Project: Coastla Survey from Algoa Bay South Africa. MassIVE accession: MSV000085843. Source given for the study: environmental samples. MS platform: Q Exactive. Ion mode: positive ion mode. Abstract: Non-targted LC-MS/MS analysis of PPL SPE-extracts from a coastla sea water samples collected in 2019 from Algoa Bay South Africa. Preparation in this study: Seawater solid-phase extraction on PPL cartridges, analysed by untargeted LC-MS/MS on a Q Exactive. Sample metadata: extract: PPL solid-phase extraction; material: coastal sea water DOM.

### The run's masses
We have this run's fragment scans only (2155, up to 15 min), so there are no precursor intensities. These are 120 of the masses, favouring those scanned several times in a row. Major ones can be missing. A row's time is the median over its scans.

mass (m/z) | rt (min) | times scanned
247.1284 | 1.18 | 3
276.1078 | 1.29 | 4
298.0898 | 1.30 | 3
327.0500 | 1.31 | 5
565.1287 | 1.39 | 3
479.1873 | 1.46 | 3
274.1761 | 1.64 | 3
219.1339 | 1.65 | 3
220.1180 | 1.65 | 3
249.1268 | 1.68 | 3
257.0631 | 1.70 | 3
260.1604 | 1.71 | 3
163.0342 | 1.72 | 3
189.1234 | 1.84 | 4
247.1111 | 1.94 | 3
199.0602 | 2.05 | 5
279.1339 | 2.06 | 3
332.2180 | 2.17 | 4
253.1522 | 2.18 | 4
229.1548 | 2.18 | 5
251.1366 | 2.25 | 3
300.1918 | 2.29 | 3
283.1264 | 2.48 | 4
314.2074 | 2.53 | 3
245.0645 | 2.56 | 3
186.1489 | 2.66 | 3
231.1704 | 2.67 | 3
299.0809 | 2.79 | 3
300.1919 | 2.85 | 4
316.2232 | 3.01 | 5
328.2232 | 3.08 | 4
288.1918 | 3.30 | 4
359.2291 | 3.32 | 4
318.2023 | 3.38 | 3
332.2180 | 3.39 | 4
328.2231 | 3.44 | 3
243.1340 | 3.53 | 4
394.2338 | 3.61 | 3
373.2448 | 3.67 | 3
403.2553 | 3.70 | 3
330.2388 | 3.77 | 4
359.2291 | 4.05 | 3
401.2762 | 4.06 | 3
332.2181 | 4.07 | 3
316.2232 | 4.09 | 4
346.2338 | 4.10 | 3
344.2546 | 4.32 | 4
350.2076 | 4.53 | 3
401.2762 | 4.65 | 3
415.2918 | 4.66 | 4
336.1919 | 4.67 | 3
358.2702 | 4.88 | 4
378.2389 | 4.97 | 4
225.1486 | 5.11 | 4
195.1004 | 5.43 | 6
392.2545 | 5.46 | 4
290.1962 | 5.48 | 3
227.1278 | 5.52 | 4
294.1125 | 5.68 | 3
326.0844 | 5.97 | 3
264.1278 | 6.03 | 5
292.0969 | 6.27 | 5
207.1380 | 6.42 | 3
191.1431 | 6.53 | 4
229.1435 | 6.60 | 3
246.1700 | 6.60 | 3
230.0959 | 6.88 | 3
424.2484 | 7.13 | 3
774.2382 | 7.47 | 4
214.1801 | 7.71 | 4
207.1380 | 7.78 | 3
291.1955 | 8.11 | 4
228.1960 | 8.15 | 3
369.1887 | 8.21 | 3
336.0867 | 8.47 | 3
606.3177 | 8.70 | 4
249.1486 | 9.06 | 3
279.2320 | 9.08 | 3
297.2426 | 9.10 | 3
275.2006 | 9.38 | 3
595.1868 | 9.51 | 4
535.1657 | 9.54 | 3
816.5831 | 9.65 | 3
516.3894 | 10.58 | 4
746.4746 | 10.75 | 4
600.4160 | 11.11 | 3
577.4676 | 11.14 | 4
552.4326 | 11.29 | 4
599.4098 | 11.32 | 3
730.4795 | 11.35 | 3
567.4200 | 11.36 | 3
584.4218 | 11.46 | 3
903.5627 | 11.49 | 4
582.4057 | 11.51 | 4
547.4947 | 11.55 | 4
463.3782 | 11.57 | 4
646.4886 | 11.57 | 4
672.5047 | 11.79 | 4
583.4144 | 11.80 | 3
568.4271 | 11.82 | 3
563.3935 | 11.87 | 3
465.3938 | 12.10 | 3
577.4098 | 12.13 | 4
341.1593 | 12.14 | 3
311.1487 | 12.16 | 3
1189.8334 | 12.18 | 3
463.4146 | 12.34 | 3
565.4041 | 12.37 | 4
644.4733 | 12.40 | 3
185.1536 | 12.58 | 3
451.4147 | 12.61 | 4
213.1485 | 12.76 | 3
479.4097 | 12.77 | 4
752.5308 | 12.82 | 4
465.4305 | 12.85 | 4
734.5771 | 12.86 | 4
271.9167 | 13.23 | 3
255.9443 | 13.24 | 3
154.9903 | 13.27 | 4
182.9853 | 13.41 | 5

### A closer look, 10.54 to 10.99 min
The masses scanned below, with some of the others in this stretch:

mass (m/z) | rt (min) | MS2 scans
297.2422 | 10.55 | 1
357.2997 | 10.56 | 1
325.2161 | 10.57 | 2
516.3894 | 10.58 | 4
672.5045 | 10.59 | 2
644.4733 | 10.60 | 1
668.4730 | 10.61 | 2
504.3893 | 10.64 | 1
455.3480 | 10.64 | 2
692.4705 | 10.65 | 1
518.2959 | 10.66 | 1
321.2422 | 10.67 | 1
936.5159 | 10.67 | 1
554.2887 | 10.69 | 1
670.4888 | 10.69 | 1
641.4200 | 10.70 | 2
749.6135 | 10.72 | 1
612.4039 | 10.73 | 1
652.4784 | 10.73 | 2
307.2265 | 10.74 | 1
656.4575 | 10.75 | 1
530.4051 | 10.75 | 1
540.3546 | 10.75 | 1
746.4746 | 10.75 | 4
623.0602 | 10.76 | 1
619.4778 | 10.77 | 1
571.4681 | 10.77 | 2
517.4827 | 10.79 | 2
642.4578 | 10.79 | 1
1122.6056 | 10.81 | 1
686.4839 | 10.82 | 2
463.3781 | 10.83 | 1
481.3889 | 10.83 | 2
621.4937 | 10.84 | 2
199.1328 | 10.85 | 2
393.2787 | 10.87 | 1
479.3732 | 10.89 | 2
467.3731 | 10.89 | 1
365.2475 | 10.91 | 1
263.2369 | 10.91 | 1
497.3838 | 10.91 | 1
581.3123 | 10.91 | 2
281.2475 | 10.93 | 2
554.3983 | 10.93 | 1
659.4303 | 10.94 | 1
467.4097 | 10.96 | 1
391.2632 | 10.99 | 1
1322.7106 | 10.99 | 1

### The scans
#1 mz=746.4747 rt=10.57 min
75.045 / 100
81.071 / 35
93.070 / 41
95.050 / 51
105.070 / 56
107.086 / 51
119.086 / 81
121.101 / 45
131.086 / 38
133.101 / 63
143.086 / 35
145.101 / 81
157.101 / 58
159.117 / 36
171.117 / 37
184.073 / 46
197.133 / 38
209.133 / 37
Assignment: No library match. No formula scored well. Fragments with one fitting formula: 171.117 C13H15+, 159.117 C12H15+, 157.101 C12H13+, 145.101 C11H13+, 143.086 C11H11+, 133.101 C10H13+, 131.086 C10H11+, 121.101 C9H13+, 119.086 C9H11+, 107.086 C8H11+, 105.070 C8H9+, 95.050 C6H7O+, 93.070 C7H9+, 81.071 C6H9+.

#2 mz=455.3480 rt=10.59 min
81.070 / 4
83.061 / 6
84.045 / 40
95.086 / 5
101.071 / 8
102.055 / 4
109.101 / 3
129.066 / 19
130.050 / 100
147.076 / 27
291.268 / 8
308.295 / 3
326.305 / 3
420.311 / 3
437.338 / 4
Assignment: C25H47N2O5+; most likely C25H46N2O5 as [M+H]+. No structure assigned.
Assigned peaks:
291.268 C20H35O+
147.076 C5H11N2O3+
130.050 C5H8NO3+
129.066 C5H9N2O2+
101.071 C4H9N2O+
95.086 C7H11+
84.045 C4H6NO+
83.061 C4H7N2+
81.070 C6H9+

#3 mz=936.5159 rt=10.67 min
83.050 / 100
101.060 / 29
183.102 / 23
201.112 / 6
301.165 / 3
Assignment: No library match. No formula scored well. Fragments with one fitting formula: 101.060 C5H9O2+, 83.050 C5H7O+.

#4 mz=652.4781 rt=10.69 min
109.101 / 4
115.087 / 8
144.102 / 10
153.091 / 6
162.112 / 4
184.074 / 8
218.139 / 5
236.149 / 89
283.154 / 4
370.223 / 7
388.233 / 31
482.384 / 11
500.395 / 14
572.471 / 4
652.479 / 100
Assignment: Best ion formula, uncertain: C37H66NO8+.
Assigned peaks:
652.479 C37H66NO8+ precursor
500.395 C28H54NO6+
482.384 C28H52NO5+
388.233 C19H34NO7+
370.223 C19H32NO6+
283.154 C15H23O5+
236.149 C10H22NO5+
218.139 C10H20NO4+
162.112 C7H16NO3+
153.091 C9H13O2+
144.102 C7H14NO2+

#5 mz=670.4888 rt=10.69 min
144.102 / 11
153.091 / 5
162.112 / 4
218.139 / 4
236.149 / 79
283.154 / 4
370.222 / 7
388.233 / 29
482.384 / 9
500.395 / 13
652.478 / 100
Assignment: Best ion formula, uncertain: C37H68NO9+.
Assigned peaks:
652.478 C37H66NO8+ loss of H2O
500.395 C28H54NO6+
482.384 C28H52NO5+
388.233 C19H34NO7+
370.222 C19H32NO6+
236.149 C10H22NO5+
218.139 C10H20NO4+
153.091 C9H13O2+
144.102 C7H14NO2+

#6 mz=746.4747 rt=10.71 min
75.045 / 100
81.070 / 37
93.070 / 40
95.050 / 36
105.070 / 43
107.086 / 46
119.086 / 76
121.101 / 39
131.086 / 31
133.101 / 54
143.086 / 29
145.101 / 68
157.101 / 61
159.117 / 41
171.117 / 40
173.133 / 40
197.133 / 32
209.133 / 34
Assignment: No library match. Candidate ion formulas, none certain: C42H69NO8P+ 0.28. Fragments with one fitting formula: 173.133 C13H17+, 171.117 C13H15+, 159.117 C12H15+, 157.101 C12H13+, 145.101 C11H13+, 143.086 C11H11+, 133.101 C10H13+, 131.086 C10H11+, 121.101 C9H13+, 119.086 C9H11+, 107.086 C8H11+, 105.070 C8H9+, 95.050 C6H7O+, 93.070 C7H9+, 81.070 C6H9+, 75.045 C3H7O2+.

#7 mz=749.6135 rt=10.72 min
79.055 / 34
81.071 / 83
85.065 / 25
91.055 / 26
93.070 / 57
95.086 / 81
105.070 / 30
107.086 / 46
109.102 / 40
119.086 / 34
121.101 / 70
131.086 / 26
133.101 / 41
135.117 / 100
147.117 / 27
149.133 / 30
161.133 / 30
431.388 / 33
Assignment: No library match. Candidate ion formulas, none certain: C42H85O10+ 0.71. Top candidate: [M+H]+ of C42H84O10. Under C42H85O10+: fragments: 161.133 C12H17+, 149.133 C11H17+, 147.117 C11H15+, 135.117 C10H15+, 133.101 C10H13+, 131.086 C10H11+, 121.101 C9H13+, 119.086 C9H11+, 109.102 C8H13+, 107.086 C8H11+, 105.070 C8H9+, 95.086 C7H11+, 93.070 C7H9+, 91.055 C7H7+, 85.065 C5H9O+, 81.071 C6H9+, 79.055 C6H7+.

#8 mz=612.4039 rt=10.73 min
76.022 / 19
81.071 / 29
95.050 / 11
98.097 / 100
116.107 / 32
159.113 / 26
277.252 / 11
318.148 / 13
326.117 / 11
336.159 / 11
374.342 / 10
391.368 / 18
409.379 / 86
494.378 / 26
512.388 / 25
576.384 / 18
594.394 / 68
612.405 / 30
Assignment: C32H58N3O6S+; most likely C32H57N3O6S as [M+H]+. No structure assigned.
Assigned peaks:
612.405 C32H58N3O6S+ precursor
594.394 C32H56N3O5S+ loss of H2O
576.384 C32H54N3O4S+ loss of 2 H2O
512.388 C28H54N3O3S+
494.378 C28H52N3O2S+
409.379 C25H49N2O2+
391.368 C25H47N2O+
374.342 C25H44NO+
336.159 C13H26N3O5S+
326.117 C14H20N3O4S+
318.148 C13H24N3O4S+
159.113 C7H15N2O2+
116.107 C6H14NO+
98.097 C6H12N+
95.050 C6H7O+
81.071 C6H9+
76.022 C2H6NS+

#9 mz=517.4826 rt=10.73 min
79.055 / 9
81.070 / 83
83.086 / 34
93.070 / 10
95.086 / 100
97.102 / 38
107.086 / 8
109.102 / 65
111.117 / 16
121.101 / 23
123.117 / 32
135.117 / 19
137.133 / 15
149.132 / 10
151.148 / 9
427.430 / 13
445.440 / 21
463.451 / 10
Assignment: C31H65O5+; most likely C31H64O5 as [M+H]+. No structure assigned. Class: Fatty Acyls.
Assigned peaks:
463.451 C31H59O2+ loss of 3 H2O
445.440 C31H57O+
427.430 C31H55+
151.148 C11H19+
149.132 C11H17+
137.133 C10H17+
135.117 C10H15+
123.117 C9H15+
121.101 C9H13+
111.117 C8H15+
109.102 C8H13+
107.086 C8H11+
97.102 C7H13+
95.086 C7H11+
93.070 C7H9+
83.086 C6H11+
81.070 C6H9+
79.055 C6H7+

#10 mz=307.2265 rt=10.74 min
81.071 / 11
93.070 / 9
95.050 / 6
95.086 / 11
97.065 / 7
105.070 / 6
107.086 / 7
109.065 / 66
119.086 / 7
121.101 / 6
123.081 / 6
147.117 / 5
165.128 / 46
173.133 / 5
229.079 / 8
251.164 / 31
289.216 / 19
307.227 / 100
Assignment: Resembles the [M+H]+ spectrum of FA 18:3 (m/z 279.2319); the precursor differs by +CO. Formula C19H30O3, [M+H]+. The link is tentative.
Assigned peaks:
307.227 C19H31O3+ precursor
289.216 C19H29O2+ loss of H2O
251.164 C15H23O3+ loss of C4H8
173.133 C13H17+
165.128 C11H17O+
147.117 C11H15+
123.081 C8H11O+
121.101 C9H13+
119.086 C9H11+
109.065 C7H9O+
107.086 C8H11+
105.070 C8H9+
97.065 C6H9O+
95.086 C7H11+
95.050 C6H7O+
93.070 C7H9+
81.071 C6H9+

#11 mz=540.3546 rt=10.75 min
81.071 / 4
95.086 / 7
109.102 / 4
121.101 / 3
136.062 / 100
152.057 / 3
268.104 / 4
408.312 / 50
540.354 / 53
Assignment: [M+H]+ of C30H45N5O4; a weak lead is N6-Tuberculosinyladenosine, CC(=CCNc1ncnc2c1ncn2C1OC(CO)C(O)C1O)CCC1(C)C(C)CC=C2C1CCCC2(C)C or something close to it.
Assigned peaks:
540.354 C30H46N5O4+ precursor
268.104 C10H14N5O4+
136.062 C5H6N5+
95.086 C7H11+
81.071 C6H9+
Candidates, with the chance of each:
N6-Tuberculosinyladenosine, CC(=CCNc1ncnc2c1ncn2C1OC(CO)C(O)C1O)CCC1(C)C(C)CC=C2C1CCCC2(C)C as [M+H]+, p=0.17
CC(=CCNc1ncnc2c1ncn2C1OC(CO)C(O)C1O)CCC1(C)C(C)CCC2(C)C(C)=CCCC21 as [M+H]+ (in silico), p=0.03
1-tuberculosinyladenosine, CC(=CC[n+]1cnc2c(ncn2C2OC(CO)C(O)C2O)c1N)CCC1(C)C(C)CC=C2C1CCCC2(C)C as [M]+, p=0.03
something else, p=0.77

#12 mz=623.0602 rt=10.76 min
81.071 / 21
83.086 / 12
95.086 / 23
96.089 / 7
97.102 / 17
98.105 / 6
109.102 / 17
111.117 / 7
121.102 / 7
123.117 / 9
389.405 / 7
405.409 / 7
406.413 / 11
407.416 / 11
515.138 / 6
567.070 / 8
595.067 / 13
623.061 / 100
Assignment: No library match. No formula scored well. Losses from the precursor: CO to 595.067. Fragments with one fitting formula: 123.117 C9H15+, 121.102 C9H13+, 111.117 C8H15+, 109.102 C8H13+, 97.102 C7H13+, 95.086 C7H11+, 83.086 C6H11+, 81.071 C6H9+.

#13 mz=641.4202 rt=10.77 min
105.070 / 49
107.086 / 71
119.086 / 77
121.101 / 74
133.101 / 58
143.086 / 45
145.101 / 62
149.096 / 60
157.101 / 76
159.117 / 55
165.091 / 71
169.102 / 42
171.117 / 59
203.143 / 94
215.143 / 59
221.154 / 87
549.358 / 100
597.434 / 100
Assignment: Composition C42H57O5+; not identified further.
Assigned peaks:
549.358 C35H49O5+ loss of C7H8
221.154 C14H21O2+
215.143 C15H19O+
203.143 C14H19O+
171.117 C13H15+
169.102 C13H13+
165.091 C10H13O2+
159.117 C12H15+
157.101 C12H13+
149.096 C10H13O+
145.101 C11H13+
143.086 C11H11+
133.101 C10H13+
121.101 C9H13+
119.086 C9H11+
107.086 C8H11+
105.070 C8H9+
Candidates for C42H58O6 [M+H-H2O]+, with the chance of each:
Fucoxanthin, CC(=O)OC1CC(C)(C)C(=C=CC(C)=CC=CC(C)=CC=CC=C(C)C=CC=C(C)C(=O)CC23OC2(C)CC(O)CC3(C)C)C(C)(O)C1, p=0.23
something else, p=0.77

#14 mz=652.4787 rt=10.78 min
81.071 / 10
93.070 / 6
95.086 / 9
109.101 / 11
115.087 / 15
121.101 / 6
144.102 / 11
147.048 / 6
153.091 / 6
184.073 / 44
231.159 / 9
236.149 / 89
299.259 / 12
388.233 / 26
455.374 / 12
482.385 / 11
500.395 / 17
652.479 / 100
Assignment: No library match. No formula scored well. Fragments with one fitting formula: 144.102 C7H14NO2+, 121.101 C9H13+, 115.087 C5H11N2O+, 109.101 C8H13+, 95.086 C7H11+, 93.070 C7H9+, 81.071 C6H9+.

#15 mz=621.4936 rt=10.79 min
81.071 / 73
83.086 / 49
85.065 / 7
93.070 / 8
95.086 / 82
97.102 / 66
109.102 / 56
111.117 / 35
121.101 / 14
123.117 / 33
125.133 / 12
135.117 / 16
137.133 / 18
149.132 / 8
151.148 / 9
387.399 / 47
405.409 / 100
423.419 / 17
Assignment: Composition C34H69O9+; not identified further. Class: Fatty Acyls.
Assigned peaks:
423.419 C28H55O2+
151.148 C11H19+
149.132 C11H17+
137.133 C10H17+
135.117 C10H15+
125.133 C9H17+
123.117 C9H15+
121.101 C9H13+
111.117 C8H15+
109.102 C8H13+
97.102 C7H13+
95.086 C7H11+
93.070 C7H9+
85.065 C5H9O+
83.086 C6H11+
81.071 C6H9+

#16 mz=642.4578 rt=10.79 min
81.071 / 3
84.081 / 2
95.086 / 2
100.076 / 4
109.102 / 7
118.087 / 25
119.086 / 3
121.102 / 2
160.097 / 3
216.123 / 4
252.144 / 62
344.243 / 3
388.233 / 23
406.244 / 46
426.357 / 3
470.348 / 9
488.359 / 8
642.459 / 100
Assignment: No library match. Candidate ion formulas, none certain: C35H64NO9+ 0.78. Under C35H64NO9+: peaks explained: 488.359 C26H50NO7+, 470.348 C26H48NO6+, 426.357 C25H48NO4+, 406.244 C19H36NO8+, 388.233 C19H34NO7+, 344.243 C18H34NO5+, 252.144 C10H22NO6+, 216.123 C10H18NO4+, 160.097 C7H14NO3+, 119.086 C9H11+, 109.102 C8H13+, 81.071 C6H9+.

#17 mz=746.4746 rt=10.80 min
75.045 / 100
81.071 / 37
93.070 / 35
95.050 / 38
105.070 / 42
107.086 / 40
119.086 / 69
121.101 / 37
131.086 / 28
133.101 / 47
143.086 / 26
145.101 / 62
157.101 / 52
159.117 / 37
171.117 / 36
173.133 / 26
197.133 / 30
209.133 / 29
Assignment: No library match. No formula scored well. Fragments with one fitting formula: 173.133 C13H17+, 171.117 C13H15+, 159.117 C12H15+, 157.101 C12H13+, 145.101 C11H13+, 143.086 C11H11+, 133.101 C10H13+, 131.086 C10H11+, 121.101 C9H13+, 119.086 C9H11+, 107.086 C8H11+, 105.070 C8H9+, 95.050 C6H7O+, 93.070 C7H9+, 81.071 C6H9+.

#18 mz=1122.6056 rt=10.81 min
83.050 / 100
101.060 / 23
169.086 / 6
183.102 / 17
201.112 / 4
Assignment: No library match. No formula scored well. Fragments with one fitting formula: 101.060 C5H9O2+, 83.050 C5H7O+.

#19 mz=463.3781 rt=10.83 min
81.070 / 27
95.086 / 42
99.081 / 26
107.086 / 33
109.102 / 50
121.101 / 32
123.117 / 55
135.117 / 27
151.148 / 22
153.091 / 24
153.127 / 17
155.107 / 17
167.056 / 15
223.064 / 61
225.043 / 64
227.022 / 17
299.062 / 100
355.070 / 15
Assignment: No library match. No formula scored well. Fragments with one fitting formula: 155.107 C9H15O2+, 153.127 C10H17O+, 151.148 C11H19+, 135.117 C10H15+, 123.117 C9H15+, 121.101 C9H13+, 109.102 C8H13+, 107.086 C8H11+, 99.081 C6H11O+, 95.086 C7H11+, 81.070 C6H9+.

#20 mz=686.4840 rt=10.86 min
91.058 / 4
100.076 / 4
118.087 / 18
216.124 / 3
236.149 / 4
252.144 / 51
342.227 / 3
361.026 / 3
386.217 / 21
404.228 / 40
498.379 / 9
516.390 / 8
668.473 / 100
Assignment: Best ion formula, uncertain: C37H68NO10+.
Assigned peaks:
668.473 C37H66NO9+ loss of H2O
516.390 C28H54NO7+
498.379 C28H52NO6+
404.228 C19H34NO8+
386.217 C19H32NO7+
252.144 C10H22NO6+
236.149 C10H22NO5+
118.087 C5H12NO2+

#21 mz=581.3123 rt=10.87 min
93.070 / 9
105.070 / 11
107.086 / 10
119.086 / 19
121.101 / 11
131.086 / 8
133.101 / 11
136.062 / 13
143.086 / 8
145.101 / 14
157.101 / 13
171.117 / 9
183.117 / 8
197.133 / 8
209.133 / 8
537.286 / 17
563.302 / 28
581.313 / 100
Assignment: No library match. Candidate ion formulas, none certain: C34H45O8+ 0.78; C35H41N4O4+ 0.20. Under C34H45O8+: fragment formulas: 563.302 C34H43O7+, 537.286 C32H41O7+, 209.133 C16H17+, 197.133 C15H17+, 183.117 C14H15+, 171.117 C13H15+, 157.101 C12H13+, 145.101 C11H13+, 143.086 C11H11+, 133.101 C10H13+, 131.086 C10H11+, 121.101 C9H13+, 119.086 C9H11+, 107.086 C8H11+, 105.070 C8H9+, 93.070 C7H9+. Losses from the precursor: H2O to 563.302.

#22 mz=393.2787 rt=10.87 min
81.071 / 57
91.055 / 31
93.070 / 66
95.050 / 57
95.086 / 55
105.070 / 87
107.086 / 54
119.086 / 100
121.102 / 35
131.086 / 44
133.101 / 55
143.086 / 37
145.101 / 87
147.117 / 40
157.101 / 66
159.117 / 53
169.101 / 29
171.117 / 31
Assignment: C27H37O2+; most likely C27H36O2 as [M+H]+. No structure assigned.
Assigned peaks:
171.117 C13H15+
169.101 C13H13+
159.117 C12H15+
157.101 C12H13+
147.117 C11H15+
145.101 C11H13+
143.086 C11H11+
133.101 C10H13+
131.086 C10H11+
121.102 C9H13+
119.086 C9H11+
107.086 C8H11+
105.070 C8H9+
95.086 C7H11+
95.050 C6H7O+
93.070 C7H9+
91.055 C7H7+
81.071 C6H9+
Candidates for C27H36O2 [M+H]+, with the chance of each:
3-hydroxy-10'-apo-alpha-carotenal, CC(C=CC=O)=CC=CC=C(C)C=CC=C(C)C=CC1C(C)=CC(O)CC1(C)C, p=0.37
something else, p=0.63

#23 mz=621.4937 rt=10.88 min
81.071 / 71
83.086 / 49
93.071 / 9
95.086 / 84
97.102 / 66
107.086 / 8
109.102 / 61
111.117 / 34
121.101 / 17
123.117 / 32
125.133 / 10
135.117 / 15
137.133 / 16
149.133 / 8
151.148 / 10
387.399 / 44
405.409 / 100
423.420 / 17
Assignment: Composition C34H69O9+; not identified further.
Assigned peaks:
423.420 C28H55O2+
151.148 C11H19+
149.133 C11H17+
137.133 C10H17+
135.117 C10H15+
125.133 C9H17+
123.117 C9H15+
121.101 C9H13+
111.117 C8H15+
109.102 C8H13+
107.086 C8H11+
97.102 C7H13+
95.086 C7H11+
93.071 C7H9+
83.086 C6H11+
81.071 C6H9+

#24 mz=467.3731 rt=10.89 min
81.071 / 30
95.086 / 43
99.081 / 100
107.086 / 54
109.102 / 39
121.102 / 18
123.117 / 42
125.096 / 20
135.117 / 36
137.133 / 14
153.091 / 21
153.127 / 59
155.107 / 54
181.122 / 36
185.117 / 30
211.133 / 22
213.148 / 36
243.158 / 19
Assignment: Best ion formula, uncertain: C28H51O5+.
Assigned peaks:
213.148 C12H21O3+
211.133 C12H19O3+
185.117 C10H17O3+
181.122 C11H17O2+
155.107 C9H15O2+
153.127 C10H17O+
153.091 C9H13O2+
137.133 C10H17+
135.117 C10H15+
125.096 C8H13O+
123.117 C9H15+
121.102 C9H13+
109.102 C8H13+
107.086 C8H11+
99.081 C6H11O+
95.086 C7H11+
81.071 C6H9+

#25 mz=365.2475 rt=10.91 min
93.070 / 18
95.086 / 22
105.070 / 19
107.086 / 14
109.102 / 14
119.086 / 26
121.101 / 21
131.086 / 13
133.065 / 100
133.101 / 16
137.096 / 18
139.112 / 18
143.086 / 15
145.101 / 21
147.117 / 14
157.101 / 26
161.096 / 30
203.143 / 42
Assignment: C25H33O2+; most likely C25H32O2 as [M+H]+. No structure assigned.
Assigned peaks:
203.143 C14H19O+
161.096 C11H13O+
157.101 C12H13+
147.117 C11H15+
145.101 C11H13+
143.086 C11H11+
139.112 C9H15O+
137.096 C9H13O+
133.101 C10H13+
133.065 C9H9O+
131.086 C10H11+
121.101 C9H13+
119.086 C9H11+
109.102 C8H13+
107.086 C8H11+
105.070 C8H9+
95.086 C7H11+
93.070 C7H9+
Candidates for C25H32O2 [M+H]+, with the chance of each:
CC(C=O)=CC=CC=C(C)C=CC=C(C)C=CC1=C(C)C(=O)CCC1(C)C (in silico), p=0.09
CC(C=CC1=C(O)CCCC1(C)C)=CC=CC(C)=Cc1ccc(O)c(C)c1, p=0.04
something else, p=0.87

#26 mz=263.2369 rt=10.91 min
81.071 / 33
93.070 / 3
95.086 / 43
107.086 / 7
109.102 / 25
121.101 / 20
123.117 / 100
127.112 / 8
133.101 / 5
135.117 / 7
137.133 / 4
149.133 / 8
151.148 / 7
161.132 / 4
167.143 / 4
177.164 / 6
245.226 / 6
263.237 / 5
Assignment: Composition C18H31O+; not identified further. Class: Prenol lipids.
Assigned peaks:
263.237 C18H31O+ precursor
245.226 C18H29+ loss of H2O
177.164 C13H21+ loss of C5H10O
167.143 C11H19O+ loss of C7H12
151.148 C11H19+
149.133 C11H17+
135.117 C10H15+
133.101 C10H13+
127.112 C8H15O+
123.117 C9H15+
121.101 C9H13+
109.102 C8H13+
107.086 C8H11+
95.086 C7H11+
81.071 C6H9+

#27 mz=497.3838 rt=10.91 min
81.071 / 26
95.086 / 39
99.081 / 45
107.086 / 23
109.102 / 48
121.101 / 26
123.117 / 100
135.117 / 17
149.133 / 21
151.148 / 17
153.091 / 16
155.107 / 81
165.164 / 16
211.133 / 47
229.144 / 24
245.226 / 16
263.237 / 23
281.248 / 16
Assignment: Best ion formula, uncertain: C29H53O6+.
Assigned peaks:
281.248 C18H33O2+
263.237 C18H31O+
245.226 C18H29+
229.144 C12H21O4+
211.133 C12H19O3+
165.164 C12H21+
155.107 C9H15O2+
153.091 C9H13O2+
151.148 C11H19+
149.133 C11H17+
135.117 C10H15+
123.117 C9H15+
121.101 C9H13+
109.102 C8H13+
107.086 C8H11+
99.081 C6H11O+
95.086 C7H11+
81.071 C6H9+

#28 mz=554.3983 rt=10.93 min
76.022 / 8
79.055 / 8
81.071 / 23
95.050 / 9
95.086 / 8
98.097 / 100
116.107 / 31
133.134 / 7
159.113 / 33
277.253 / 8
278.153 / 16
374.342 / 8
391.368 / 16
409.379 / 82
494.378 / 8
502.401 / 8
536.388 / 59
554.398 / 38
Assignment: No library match. Candidate ion formulas, none certain: C30H56N3O4S+ 0.28. Losses from the precursor: H2O to 536.388. Fragments with one fitting formula: 159.113 C7H15N2O2+, 133.134 C6H17N2O+, 116.107 C6H14NO+, 98.097 C6H12N+, 95.086 C7H11+, 95.050 C6H7O+, 81.071 C6H9+, 79.055 C6H7+.

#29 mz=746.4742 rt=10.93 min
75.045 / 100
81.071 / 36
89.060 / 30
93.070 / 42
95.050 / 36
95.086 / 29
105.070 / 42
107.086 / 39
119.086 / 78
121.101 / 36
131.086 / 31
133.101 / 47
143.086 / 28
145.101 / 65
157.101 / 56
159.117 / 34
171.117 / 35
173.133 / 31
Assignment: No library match. No formula scored well. Fragments with one fitting formula: 173.133 C13H17+, 171.117 C13H15+, 159.117 C12H15+, 157.101 C12H13+, 145.101 C11H13+, 143.086 C11H11+, 133.101 C10H13+, 131.086 C10H11+, 121.101 C9H13+, 119.086 C9H11+, 107.086 C8H11+, 105.070 C8H9+, 95.086 C7H11+, 95.050 C6H7O+, 93.070 C7H9+, 89.060 C4H9O2+, 81.071 C6H9+.

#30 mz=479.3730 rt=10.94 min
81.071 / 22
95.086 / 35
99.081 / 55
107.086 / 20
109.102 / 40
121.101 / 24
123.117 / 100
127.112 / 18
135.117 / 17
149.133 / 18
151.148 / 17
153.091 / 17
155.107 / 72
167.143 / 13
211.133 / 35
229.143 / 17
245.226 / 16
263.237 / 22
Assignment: Composition C29H51O5+; not identified further.
Assigned peaks:
263.237 C18H31O+
245.226 C18H29+
229.143 C12H21O4+
211.133 C12H19O3+
167.143 C11H19O+
155.107 C9H15O2+
153.091 C9H13O2+
151.148 C11H19+
149.133 C11H17+
135.117 C10H15+
127.112 C8H15O+
123.117 C9H15+
121.101 C9H13+
109.102 C8H13+
107.086 C8H11+
99.081 C6H11O+
95.086 C7H11+
81.071 C6H9+

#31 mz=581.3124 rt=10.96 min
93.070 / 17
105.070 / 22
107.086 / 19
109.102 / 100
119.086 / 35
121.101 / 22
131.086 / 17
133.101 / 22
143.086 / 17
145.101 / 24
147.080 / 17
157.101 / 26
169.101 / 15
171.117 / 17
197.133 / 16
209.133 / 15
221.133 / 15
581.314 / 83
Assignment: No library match. Candidate ion formulas, none certain: C34H45O8+ 0.73; C35H41N4O4+ 0.11. Under C34H45O8+: fragments: 221.133 C17H17+, 209.133 C16H17+, 197.133 C15H17+, 171.117 C13H15+, 169.101 C13H13+, 157.101 C12H13+, 147.080 C10H11O+, 145.101 C11H13+, 143.086 C11H11+, 133.101 C10H13+, 131.086 C10H11+, 121.101 C9H13+, 119.086 C9H11+, 109.102 C8H13+, 107.086 C8H11+, 105.070 C8H9+, 93.070 C7H9+.

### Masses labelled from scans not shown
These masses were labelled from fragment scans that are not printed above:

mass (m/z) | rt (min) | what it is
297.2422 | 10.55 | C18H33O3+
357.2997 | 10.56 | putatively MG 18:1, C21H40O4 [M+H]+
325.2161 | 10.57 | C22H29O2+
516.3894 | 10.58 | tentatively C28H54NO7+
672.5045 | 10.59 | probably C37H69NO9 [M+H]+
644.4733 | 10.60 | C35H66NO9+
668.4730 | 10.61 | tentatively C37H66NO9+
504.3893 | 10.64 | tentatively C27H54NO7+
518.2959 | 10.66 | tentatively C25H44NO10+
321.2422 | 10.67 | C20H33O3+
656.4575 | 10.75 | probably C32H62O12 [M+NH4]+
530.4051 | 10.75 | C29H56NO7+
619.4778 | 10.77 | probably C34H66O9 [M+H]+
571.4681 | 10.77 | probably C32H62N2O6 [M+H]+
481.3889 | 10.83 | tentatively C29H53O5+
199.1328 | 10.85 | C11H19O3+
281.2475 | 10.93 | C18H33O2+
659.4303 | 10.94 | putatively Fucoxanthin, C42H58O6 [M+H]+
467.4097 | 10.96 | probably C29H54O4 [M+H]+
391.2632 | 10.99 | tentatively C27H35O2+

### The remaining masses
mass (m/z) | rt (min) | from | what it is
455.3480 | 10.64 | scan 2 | probably C25H46N2O5 [M+H]+
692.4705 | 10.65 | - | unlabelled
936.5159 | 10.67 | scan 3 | unlabelled
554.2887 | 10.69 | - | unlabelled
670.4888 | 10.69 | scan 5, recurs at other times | tentatively C37H68NO9+ (perhaps background, or a peak's tail)
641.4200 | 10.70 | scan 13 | C42H57O5+
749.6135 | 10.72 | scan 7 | unlabelled
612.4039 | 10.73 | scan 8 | probably C32H57N3O6S [M+H]+
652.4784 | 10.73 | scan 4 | tentatively C37H66NO8+
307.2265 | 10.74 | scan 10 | probably C19H30O3 [M+H]+
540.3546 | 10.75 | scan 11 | tentatively N6-Tuberculosinyladenosine or an isomer, C30H45N5O4 [M+H]+
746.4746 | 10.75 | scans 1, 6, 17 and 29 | unlabelled
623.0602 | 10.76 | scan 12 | unlabelled
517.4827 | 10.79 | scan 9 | probably C31H64O5 [M+H]+
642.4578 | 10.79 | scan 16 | unlabelled
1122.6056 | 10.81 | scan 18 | unlabelled
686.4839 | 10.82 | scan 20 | tentatively C37H68NO10+
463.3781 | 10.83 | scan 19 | unlabelled
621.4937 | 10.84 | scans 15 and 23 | C34H69O9+
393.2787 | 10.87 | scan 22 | probably C27H36O2 [M+H]+
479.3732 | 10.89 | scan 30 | C29H51O5+
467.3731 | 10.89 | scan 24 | tentatively C28H51O5+
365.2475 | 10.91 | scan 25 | probably C25H32O2 [M+H]+
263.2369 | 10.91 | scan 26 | C18H31O+
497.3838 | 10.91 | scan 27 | tentatively C29H53O6+
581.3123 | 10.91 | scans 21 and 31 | unlabelled
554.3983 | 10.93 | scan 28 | unlabelled
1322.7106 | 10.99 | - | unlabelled